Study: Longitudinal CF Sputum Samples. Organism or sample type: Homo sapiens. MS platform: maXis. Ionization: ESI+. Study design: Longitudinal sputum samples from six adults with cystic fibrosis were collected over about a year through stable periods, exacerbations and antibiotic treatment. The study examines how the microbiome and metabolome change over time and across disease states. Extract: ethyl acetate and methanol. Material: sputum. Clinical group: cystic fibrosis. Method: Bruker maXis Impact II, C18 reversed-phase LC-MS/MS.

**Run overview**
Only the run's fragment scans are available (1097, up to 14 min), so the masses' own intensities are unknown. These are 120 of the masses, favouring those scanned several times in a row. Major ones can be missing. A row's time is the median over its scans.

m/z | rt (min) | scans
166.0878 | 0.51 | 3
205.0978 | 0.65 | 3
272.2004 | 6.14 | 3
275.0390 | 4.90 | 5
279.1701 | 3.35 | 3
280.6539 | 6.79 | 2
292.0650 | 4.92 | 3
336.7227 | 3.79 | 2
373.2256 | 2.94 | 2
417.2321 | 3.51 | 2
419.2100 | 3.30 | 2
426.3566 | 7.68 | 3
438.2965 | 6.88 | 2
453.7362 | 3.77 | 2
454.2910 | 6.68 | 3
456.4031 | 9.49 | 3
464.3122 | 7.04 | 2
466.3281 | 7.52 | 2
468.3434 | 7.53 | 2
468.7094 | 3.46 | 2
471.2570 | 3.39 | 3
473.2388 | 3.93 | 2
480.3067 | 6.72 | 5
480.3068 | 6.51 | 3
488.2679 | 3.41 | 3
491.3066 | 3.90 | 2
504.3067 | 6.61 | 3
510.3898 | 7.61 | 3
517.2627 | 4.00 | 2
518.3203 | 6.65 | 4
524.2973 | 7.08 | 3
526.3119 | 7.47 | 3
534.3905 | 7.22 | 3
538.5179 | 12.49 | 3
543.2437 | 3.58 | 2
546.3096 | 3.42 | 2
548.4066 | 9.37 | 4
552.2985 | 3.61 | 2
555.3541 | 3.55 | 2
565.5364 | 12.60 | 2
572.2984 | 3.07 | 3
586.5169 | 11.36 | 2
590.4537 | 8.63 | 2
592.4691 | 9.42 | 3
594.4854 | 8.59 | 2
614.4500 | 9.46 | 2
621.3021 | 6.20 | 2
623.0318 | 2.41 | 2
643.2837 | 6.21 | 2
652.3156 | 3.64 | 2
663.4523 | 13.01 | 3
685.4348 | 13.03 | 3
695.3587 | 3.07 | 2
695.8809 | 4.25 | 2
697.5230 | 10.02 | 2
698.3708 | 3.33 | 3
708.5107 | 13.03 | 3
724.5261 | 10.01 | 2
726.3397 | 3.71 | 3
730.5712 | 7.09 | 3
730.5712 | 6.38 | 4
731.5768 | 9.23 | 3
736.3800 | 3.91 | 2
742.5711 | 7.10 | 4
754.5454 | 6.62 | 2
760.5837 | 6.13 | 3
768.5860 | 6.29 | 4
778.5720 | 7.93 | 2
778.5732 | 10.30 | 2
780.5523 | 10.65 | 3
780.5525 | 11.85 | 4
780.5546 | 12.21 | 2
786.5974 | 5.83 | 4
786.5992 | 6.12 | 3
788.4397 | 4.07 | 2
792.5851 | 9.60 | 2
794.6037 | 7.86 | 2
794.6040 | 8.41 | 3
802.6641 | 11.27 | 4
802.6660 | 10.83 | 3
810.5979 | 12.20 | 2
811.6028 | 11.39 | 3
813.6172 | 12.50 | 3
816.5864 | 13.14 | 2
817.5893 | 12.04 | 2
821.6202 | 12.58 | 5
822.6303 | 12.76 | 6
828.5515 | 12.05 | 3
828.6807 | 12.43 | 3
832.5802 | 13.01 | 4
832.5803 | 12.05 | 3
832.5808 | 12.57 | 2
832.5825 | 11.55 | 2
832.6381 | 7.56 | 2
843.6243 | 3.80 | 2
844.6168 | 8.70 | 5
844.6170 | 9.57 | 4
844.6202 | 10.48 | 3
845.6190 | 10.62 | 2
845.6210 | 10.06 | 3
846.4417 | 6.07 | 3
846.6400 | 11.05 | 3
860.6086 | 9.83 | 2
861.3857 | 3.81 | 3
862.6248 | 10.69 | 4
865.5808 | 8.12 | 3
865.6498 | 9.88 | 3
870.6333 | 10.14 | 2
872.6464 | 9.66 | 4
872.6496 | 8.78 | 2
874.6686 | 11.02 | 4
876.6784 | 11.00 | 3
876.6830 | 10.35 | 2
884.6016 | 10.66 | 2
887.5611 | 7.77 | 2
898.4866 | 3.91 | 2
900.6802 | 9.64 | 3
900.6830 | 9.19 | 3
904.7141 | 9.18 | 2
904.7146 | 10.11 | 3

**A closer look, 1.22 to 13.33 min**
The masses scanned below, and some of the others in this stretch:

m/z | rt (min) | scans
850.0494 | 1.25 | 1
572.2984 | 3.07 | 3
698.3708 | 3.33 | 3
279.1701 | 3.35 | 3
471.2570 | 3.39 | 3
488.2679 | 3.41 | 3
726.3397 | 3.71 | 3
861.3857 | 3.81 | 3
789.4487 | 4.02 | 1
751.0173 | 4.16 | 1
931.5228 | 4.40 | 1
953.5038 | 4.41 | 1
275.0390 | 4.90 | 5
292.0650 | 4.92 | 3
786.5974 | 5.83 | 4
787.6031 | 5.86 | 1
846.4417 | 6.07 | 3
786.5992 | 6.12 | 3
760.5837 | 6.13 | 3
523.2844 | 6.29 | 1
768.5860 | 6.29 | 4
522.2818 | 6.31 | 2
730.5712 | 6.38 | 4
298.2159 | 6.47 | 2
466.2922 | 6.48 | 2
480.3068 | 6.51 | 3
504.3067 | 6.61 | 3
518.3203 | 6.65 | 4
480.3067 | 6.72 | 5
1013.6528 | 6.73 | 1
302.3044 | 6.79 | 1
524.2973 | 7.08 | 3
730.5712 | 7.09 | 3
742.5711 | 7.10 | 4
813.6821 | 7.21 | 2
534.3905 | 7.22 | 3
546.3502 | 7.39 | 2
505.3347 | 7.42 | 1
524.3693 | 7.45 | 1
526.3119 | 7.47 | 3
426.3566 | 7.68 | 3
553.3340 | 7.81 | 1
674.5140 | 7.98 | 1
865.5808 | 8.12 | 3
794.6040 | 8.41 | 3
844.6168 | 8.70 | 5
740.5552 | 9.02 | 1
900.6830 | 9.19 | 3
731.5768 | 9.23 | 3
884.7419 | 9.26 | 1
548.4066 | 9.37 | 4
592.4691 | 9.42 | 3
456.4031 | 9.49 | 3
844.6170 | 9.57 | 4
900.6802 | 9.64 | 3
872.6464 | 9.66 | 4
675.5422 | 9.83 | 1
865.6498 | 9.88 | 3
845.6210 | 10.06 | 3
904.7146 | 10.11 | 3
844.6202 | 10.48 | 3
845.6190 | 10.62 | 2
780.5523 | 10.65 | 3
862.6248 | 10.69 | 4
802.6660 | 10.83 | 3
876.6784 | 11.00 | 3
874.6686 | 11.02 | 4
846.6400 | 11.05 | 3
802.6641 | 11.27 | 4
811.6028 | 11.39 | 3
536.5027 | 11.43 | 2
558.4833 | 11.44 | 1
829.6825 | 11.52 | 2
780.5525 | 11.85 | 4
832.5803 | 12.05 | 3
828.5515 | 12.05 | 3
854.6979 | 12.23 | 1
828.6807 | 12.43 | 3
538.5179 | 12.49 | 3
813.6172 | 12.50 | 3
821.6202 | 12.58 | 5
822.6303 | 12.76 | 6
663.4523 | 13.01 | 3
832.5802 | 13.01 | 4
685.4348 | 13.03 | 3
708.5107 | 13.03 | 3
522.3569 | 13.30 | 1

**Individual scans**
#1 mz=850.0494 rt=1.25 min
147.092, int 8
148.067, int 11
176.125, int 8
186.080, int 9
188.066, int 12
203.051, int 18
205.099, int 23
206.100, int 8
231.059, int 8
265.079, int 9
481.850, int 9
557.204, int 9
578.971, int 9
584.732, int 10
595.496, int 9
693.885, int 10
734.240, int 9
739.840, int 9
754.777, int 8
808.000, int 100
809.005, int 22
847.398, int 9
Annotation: Low-mass fragments fit 147.092 C9H11N2+. No confident formula. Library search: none.

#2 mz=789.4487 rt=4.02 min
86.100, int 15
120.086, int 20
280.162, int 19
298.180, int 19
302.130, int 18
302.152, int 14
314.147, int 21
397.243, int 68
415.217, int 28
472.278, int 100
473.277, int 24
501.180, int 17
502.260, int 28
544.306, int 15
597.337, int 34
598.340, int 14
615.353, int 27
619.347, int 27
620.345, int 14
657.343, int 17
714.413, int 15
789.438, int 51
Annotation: Ion C38H61N8O10+, likely [M+H]+ of C38H60N8O10; structure open. A better scan would help confirm this.
Fragment ions: 280.162 C9H22N5O5+; 298.180 C19H24NO2+; 472.278 C21H38N5O7+; 501.180 C18H27N7O10+•; 502.260 C20H36N7O8+; 544.306 C29H42N3O7+

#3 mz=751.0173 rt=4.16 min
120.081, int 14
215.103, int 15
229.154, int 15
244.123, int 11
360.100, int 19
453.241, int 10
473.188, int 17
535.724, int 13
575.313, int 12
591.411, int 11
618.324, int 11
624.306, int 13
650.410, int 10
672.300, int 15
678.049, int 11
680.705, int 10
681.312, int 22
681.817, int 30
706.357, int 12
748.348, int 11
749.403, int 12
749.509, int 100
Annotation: Low-mass fragments fit 120.081 C8H10N+. No confident formula. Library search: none.

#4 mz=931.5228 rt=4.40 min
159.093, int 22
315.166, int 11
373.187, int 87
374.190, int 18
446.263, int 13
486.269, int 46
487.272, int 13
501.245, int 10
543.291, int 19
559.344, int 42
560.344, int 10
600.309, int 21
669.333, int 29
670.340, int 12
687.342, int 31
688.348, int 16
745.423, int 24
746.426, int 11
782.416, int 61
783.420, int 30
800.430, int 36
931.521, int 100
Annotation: Tentatively CC(C)CC(NC(=O)C(CC(C)C)NC(=O)C(CO)NC(=O)CNC(=O)CNC(=O)C(CC(C)C)NC(=O)C(Cc1c[nH]c2ccccc12)NC(=O)C(NC(=O)C(N)CO)C(C)C)C(=O)O or a related isomer (C44H70N10O12, [M+H]+). Likely class: Polypeptides.
Fragment ions: 600.309 C24H42N9O9+; 670.340 C29H48N7O11+; 931.521 precursor

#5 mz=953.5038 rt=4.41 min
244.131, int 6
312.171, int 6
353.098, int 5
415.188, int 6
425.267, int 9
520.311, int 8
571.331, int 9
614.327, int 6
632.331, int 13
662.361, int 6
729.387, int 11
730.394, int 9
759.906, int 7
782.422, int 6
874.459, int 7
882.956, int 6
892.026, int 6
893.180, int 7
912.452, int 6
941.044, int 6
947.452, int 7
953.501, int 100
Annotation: Comes out with scan 4, and together they fit one molecule, C44H70N10O12, as [M+H]+ there and [M+Na]+ here. That would make the ion C44H70N10NaO12+.

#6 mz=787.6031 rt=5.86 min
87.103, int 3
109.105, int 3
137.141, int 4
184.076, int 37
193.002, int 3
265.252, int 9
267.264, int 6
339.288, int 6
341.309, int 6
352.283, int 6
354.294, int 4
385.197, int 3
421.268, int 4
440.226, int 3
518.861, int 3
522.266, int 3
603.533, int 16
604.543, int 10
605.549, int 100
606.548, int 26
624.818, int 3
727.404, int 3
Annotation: Tentative composition C44H85NO8P+. Likely class: Glycerophospholipids. The selected precursor is its M+1 isotope peak.

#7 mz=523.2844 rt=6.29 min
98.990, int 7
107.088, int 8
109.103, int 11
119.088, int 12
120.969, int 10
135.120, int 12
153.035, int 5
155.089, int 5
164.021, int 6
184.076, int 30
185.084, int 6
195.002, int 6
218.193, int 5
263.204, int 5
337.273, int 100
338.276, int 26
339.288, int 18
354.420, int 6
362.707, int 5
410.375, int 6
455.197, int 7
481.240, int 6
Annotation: A weak lead: LPS 18:2, C24H44NO9P, [M+H]+. The selected precursor is its M+1 isotope peak.

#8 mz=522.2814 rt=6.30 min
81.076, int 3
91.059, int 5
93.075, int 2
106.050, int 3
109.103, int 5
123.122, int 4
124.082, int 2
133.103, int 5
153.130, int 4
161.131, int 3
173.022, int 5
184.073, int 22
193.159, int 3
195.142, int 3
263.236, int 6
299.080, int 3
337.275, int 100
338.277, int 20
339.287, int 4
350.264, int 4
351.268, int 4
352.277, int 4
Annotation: [M+H]+ of LPS 18:2, C24H44NO9P.
Fragment ions: 173.022 C3H10O6P+; 263.236 C18H31O+; 337.275 C21H37O3+

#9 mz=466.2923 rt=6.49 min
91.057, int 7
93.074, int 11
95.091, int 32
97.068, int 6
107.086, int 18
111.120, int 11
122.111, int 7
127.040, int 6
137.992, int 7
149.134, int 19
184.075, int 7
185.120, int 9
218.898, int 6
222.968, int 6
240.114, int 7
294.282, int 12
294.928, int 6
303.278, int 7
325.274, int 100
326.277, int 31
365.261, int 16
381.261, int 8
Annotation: Ion formula C22H45NO7P+; adduct and structure open.
Fragment ions: 107.086 C8H11+; 127.040 C6H7O3+; 149.134 C11H17+; 325.274 C20H37O3+

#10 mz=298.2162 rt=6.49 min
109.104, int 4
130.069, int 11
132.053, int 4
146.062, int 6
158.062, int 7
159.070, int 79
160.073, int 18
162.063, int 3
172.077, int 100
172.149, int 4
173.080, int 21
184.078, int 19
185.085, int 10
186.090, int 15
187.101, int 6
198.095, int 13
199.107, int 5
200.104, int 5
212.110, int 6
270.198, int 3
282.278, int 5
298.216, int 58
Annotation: Tentative composition C20H28NO+. A better scan would help confirm this.

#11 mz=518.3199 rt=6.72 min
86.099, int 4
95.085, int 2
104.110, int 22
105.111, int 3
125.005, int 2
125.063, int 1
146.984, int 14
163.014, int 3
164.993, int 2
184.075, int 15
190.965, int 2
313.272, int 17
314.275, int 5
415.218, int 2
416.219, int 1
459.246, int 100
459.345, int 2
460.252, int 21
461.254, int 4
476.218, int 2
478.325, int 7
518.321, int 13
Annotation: [M+Na]+ of LPC 16:0, C24H50NO7P.
Fragment ions: 146.984 C4H4O4P+; 459.246 C21H41NaO7P+ (loss of C3H9N); 518.321 precursor

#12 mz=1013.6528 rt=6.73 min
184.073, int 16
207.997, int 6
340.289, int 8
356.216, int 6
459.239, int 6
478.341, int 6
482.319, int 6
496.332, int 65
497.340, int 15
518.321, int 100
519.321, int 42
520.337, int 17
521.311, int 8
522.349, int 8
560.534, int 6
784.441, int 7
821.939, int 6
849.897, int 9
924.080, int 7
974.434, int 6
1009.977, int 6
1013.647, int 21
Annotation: Appears at about the same time as scan 11, and together they fit one molecule, C24H50NO7P, as [M+Na]+ there and [2M+Na]+ here. The ion is then C48H100N2NaO14P2+.

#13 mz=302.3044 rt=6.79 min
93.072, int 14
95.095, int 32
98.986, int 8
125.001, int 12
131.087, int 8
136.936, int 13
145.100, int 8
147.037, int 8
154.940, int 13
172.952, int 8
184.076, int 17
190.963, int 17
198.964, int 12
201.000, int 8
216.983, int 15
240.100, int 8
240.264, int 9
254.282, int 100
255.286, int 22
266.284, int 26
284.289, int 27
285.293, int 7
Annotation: Ion formula C18H40NO2+; adduct and structure open. Much of the strong signal is not assigned to this ion.

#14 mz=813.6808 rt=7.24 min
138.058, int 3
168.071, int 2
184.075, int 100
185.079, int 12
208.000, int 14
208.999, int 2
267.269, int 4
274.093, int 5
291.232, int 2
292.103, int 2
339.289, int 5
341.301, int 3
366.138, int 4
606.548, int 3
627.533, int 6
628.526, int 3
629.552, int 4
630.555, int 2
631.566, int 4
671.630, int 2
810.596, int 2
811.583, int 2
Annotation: Ion C47H94N2O6P+, likely [M+H]+ of C47H93N2O6P; structure open.
Fragment ions: 208.000 C5H7NO6P+; 339.289 C21H39O3+

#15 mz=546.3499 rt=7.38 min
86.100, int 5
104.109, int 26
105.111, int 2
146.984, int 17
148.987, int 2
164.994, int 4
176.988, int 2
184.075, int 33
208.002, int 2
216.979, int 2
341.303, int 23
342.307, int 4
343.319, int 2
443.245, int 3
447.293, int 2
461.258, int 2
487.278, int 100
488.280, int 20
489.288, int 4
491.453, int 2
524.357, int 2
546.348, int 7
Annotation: Level 3: C26H54NO7P | [M+Na]+ | LPC 18:0 or isomer. The spectrum gives chain length, not branching or attachment site.
Fragment ions: 146.984 C4H4O4P+; 341.303 C21H41O3+; 487.278 C23H45NaO7P+ (loss of C3H9N); 546.348 precursor

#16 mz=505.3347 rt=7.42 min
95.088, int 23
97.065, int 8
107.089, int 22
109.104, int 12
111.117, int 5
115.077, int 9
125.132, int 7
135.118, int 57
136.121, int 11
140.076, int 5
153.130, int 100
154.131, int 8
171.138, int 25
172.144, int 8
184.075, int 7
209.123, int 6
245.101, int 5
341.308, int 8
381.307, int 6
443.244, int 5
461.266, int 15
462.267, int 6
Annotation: Tentative composition C26H49O9+. The call may need more than this one scan. Much of the strong signal is not assigned to this ion.

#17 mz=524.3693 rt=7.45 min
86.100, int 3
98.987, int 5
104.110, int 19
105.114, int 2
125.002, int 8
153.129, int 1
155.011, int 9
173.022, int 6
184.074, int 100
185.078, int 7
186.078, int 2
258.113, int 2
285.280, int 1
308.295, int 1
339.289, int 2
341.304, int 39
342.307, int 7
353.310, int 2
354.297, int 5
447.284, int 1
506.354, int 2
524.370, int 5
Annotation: Appears at about the same time as scan 15, and the two masses fit one molecule, C26H54NO7P, as [M+Na]+ there and [M+H]+ here. The ion is then C26H55NO7P+.
Fragment ions: 155.011 C3H8O5P+; 173.022 C3H10O6P+; 341.304 C21H41O3+; 524.370 precursor

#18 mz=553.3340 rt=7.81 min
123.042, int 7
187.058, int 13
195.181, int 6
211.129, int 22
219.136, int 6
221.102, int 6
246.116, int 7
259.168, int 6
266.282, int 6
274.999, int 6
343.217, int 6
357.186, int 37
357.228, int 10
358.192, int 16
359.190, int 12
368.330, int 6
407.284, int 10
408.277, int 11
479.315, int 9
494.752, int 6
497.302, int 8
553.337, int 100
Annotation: Ion formula C28H50NaO9+; adduct and structure open. A better scan would help confirm this.

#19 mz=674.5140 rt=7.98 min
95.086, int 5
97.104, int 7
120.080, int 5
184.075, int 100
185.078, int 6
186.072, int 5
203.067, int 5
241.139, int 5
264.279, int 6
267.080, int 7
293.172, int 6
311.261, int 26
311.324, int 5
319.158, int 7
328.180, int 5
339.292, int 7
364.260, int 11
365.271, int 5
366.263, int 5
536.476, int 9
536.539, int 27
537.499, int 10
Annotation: The ion is best explained as C37H73NO7P+.
Fragment ions: 95.086 C7H11+; 120.080 C8H10N+; 203.067 C5H16O6P+; 311.261 C22H33N+•; 364.260 C18H39NO4P+; 365.271 C22H37O4+; 366.263 C21H36NO4+; 536.539 C35H70NO2+

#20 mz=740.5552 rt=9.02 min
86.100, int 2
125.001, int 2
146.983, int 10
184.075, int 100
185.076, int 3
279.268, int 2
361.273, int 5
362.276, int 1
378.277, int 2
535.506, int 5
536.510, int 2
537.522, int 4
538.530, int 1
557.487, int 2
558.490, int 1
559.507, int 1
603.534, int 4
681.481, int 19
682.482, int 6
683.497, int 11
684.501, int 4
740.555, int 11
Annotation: Ion formula C40H80NNaO7P+; adduct and structure open.
Fragment ions: 146.983 C4H4O4P+; 681.481 C37H71NaO7P+ (loss of C3H9N); 683.497 C37H73NaO7P+ (loss of C3H7N); 740.555 precursor

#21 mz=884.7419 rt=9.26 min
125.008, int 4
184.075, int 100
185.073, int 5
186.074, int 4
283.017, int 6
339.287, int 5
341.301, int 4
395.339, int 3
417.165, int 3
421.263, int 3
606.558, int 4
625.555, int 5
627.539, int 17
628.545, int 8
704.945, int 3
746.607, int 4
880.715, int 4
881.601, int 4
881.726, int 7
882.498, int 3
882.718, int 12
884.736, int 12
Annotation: Level 3: PC O-44:2 | C52H102NO7P | [M+H]+.
Fragment ions: 339.287 C21H39O3+; 606.558 C35H77NO4P+; 628.545 C37H75NO4P+; 746.607 C42H85NO7P+

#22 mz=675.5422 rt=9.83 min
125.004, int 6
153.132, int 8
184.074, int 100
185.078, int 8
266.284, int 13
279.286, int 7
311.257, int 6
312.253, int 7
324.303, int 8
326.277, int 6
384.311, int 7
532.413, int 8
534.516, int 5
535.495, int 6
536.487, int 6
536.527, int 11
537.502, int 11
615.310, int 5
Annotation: Ion formula C37H76N2O6P+; adduct and structure open.
Fragment ions: 266.284 C18H36N+; 311.257 C19H35O3+; 312.253 C18H34NO3+; 532.413 C29H59NO5P+; 535.495 C30H68N2O3P+; 537.502 C33H65N2O3+

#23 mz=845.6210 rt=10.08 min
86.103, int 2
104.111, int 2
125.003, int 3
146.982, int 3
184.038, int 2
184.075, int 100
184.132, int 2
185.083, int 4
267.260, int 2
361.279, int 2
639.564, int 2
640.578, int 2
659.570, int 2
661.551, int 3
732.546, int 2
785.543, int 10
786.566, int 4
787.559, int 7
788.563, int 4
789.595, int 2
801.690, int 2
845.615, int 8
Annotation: Tentative composition C48H88NNaO7P+. The selected precursor is its M+1 isotope peak.

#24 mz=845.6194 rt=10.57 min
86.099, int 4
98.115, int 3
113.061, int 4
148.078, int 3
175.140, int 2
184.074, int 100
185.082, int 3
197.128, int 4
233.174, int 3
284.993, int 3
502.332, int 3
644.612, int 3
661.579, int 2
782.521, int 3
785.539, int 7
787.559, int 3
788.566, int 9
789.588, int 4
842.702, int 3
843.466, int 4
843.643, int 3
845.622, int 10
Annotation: Tentative composition C48H88NNaO7P+. The selected precursor is its M+1 isotope peak.

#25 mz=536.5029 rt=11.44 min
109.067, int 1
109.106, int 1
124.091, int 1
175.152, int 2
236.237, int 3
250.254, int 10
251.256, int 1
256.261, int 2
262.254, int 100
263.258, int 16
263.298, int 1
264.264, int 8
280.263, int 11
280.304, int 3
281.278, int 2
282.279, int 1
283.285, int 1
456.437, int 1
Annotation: A weak lead: Cer 34:2;O2, C34H65NO3, [M+H]+.
Fragment ions: 250.254 C17H32N+; 262.254 C18H32N+; 280.263 C18H34NO+

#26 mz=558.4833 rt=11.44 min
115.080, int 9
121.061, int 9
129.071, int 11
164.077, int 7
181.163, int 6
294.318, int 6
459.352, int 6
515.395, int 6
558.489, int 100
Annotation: Elutes with scan 25, and together they fit one molecule, C34H65NO3, as [M+H]+ there and [M+Na]+ here. The ion is then C34H65NNaO3+.

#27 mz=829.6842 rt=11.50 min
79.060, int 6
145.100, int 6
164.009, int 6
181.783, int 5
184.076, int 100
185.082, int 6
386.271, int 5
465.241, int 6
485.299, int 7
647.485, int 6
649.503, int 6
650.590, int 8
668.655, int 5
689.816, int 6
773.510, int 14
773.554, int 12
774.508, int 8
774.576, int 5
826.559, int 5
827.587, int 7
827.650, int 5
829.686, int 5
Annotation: A weak lead: PC O-40:2, C48H94NO7P, [M+H]+. The selected precursor is its M+1 isotope peak.

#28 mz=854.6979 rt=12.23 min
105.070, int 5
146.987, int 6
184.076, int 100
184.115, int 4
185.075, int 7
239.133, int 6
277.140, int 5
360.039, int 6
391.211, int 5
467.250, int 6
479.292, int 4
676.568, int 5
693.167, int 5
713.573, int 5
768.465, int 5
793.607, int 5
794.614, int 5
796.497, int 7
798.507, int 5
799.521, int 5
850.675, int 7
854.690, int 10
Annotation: Tentative composition C50H97NO7P+.
Fragment ions: 105.070 C8H9+; 676.568 C38H79NO6P+

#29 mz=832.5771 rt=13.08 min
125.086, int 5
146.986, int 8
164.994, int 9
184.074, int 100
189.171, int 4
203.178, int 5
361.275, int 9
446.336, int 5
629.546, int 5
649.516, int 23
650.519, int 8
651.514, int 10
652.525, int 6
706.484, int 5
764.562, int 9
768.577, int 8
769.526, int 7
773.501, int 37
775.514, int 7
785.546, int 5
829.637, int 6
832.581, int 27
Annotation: Probably PC 40:7, C48H82NO8P, as [M+H]+. A better scan would help confirm this.
Fragment ions: 164.994 C4H6O5P+; 361.275 C23H37O3+; 706.484 C40H69NO7P+; 764.562 C44H79NO7P+ (loss of C4H4O); 785.546 C47H78O7P+ (loss of CH5NO); 832.581 precursor

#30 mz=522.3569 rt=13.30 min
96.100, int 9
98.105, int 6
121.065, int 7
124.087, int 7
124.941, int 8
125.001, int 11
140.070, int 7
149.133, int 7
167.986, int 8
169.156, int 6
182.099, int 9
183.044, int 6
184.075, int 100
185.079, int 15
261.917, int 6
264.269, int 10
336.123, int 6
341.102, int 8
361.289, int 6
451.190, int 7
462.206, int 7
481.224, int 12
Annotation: Ion formula C26H53NO7P+; adduct and structure open. A better scan would help confirm this.
Fragment ions: 121.065 C8H9O+; 125.001 C2H6O4P+; 149.133 C11H17+; 183.044 C12H7O2+; 264.269 C18H34N+; 361.289 C20H42O3P+

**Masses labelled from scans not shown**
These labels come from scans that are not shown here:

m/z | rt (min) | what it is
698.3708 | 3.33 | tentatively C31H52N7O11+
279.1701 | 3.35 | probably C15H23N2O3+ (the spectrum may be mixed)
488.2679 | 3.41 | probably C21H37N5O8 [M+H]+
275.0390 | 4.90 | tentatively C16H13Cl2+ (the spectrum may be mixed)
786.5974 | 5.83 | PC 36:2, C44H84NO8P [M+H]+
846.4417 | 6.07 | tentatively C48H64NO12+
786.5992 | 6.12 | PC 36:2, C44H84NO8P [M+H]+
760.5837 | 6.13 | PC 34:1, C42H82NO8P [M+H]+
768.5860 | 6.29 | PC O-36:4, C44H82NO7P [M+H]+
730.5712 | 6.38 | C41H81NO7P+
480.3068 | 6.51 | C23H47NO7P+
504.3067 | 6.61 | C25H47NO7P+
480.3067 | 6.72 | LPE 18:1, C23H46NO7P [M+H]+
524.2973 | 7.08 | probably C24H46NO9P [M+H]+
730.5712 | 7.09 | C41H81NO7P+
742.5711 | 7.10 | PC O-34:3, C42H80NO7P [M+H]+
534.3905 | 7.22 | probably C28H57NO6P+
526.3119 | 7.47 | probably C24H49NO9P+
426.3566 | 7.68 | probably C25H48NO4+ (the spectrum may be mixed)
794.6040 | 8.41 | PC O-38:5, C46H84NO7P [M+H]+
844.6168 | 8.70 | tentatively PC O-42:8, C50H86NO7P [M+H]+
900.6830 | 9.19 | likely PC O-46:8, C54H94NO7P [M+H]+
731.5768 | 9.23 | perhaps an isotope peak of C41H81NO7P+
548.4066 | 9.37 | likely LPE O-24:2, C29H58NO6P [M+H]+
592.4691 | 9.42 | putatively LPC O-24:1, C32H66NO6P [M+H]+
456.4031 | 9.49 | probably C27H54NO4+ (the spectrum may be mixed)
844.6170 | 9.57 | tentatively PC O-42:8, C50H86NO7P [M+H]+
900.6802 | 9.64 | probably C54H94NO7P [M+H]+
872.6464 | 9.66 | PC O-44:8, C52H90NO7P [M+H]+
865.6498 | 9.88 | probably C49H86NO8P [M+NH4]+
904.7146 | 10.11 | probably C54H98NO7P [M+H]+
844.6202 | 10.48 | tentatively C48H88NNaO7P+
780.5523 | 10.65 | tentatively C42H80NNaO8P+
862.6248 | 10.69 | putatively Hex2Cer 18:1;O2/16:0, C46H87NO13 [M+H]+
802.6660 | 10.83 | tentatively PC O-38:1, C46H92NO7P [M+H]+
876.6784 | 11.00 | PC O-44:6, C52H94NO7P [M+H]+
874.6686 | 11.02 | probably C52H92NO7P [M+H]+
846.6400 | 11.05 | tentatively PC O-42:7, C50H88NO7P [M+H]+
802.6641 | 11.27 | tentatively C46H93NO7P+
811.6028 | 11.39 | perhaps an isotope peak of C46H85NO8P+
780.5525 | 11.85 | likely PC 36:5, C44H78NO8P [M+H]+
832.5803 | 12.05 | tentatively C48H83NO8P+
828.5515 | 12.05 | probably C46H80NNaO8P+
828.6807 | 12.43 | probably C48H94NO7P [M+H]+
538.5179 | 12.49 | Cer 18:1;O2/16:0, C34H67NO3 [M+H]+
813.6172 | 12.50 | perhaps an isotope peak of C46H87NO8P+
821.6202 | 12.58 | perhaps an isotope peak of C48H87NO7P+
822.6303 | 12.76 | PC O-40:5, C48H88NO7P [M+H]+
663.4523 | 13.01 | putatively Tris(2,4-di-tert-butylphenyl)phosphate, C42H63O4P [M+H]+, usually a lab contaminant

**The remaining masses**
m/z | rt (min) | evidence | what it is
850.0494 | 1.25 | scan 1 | unlabelled
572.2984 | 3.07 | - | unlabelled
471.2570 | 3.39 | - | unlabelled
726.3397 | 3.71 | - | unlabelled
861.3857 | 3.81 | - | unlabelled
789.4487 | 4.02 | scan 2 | probably C38H60N8O10 [M+H]+
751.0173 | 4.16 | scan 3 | unlabelled
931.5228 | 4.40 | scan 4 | tentatively CC(C)CC(NC(=O)C(CC(C)C)NC(=O)C(CO)NC(=O)CNC(=O)CNC(=O)C(CC(C)C)NC(=O)C(Cc1c[nH]c2ccccc12)NC(=O)C(NC(=O)C(N)CO)C(C)C)C(=O)O or an isomer, C44H70N10O12 [M+H]+
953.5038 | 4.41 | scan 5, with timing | probably [M+Na]+ of the molecule that gives 931.5228 (C44H70N10O12)
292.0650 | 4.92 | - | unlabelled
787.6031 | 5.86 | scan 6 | perhaps an isotope peak of C44H85NO8P+
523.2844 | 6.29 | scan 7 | perhaps an isotope peak of C24H45NO9P+
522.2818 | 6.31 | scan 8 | LPS 18:2, C24H44NO9P [M+H]+
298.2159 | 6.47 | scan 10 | tentatively C20H28NO+
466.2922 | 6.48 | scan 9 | C22H45NO7P+
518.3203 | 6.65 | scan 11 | LPC 16:0, C24H50NO7P [M+Na]+
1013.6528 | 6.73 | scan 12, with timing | probably [2M+Na]+ of the molecule that gives 518.3203 (LPC 16:0)
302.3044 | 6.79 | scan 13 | probably C18H40NO2+ (the spectrum may be mixed)
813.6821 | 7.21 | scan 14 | probably C47H93N2O6P [M+H]+
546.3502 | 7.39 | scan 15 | tentatively LPC 18:0 or an isomer, C26H54NO7P [M+Na]+
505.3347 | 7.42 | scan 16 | tentatively C26H49O9+ (the spectrum may be mixed)
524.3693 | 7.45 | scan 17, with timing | probably [M+H]+ of the molecule that gives 546.3502 (tentatively LPC 18:0 or an isomer)
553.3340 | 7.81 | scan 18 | probably C28H50NaO9+
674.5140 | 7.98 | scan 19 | C37H73NO7P+
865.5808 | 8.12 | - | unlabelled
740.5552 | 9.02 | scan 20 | C40H80NNaO7P+
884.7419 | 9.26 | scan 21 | PC O-44:2, C52H102NO7P [M+H]+
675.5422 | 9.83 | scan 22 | C37H76N2O6P+
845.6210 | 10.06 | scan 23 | perhaps an isotope peak of C48H88NNaO7P+
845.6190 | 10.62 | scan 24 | perhaps an isotope peak of C48H88NNaO7P+
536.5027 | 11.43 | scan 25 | tentatively Cer 34:2;O2, C34H65NO3 [M+H]+
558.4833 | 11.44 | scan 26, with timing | probably [M+Na]+ of the molecule that gives 536.5027 (tentatively Cer 34:2;O2)
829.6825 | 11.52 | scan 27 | perhaps an isotope peak of C48H95NO7P+
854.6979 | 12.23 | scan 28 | tentatively C50H97NO7P+
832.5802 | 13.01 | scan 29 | likely PC 40:7, C48H82NO8P [M+H]+
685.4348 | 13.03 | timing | probably [M+Na]+ of the molecule that gives 663.4523 (putatively Tris(2,4-di-tert-butylphenyl)phosphate), usually a lab contaminant
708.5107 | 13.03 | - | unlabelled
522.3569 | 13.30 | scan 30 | probably C26H53NO7P+

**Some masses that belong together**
- At 4.40 min, 2 masses probably come from one molecule, tentatively CC(C)CC(NC(=O)C(CC(C)C)NC(=O)C(CO)NC(=O)CNC(=O)CNC(=O)C(CC(C)C)NC(=O)C(Cc1c[nH]c2ccccc12)NC(=O)C(NC(=O)C(N)CO)C(C)C)C(=O)O or an isomer (C44H70N10O12): 931.5228 [M+H]+ and 953.5038 [M+Na]+.
- At 6.65 min, 2 masses probably come from one molecule, LPC 16:0 (C24H50NO7P): 518.3203 [M+Na]+ and 1013.6528 [2M+Na]+.
- At 7.39 min, 2 masses probably come from one molecule, tentatively LPC 18:0 or an isomer (C26H54NO7P): 546.3502 [M+Na]+ and 524.3693 [M+H]+.
- At 11.43 min, 2 masses probably come from one molecule, tentatively Cer 34:2;O2 (C34H65NO3): 536.5027 [M+H]+ and 558.4833 [M+Na]+.
- At 13.01 min, 2 masses probably come from one molecule, putatively Tris(2,4-di-tert-butylphenyl)phosphate (C42H63O4P), usually a lab contaminant: 663.4523 [M+H]+ and 685.4348 [M+Na]+.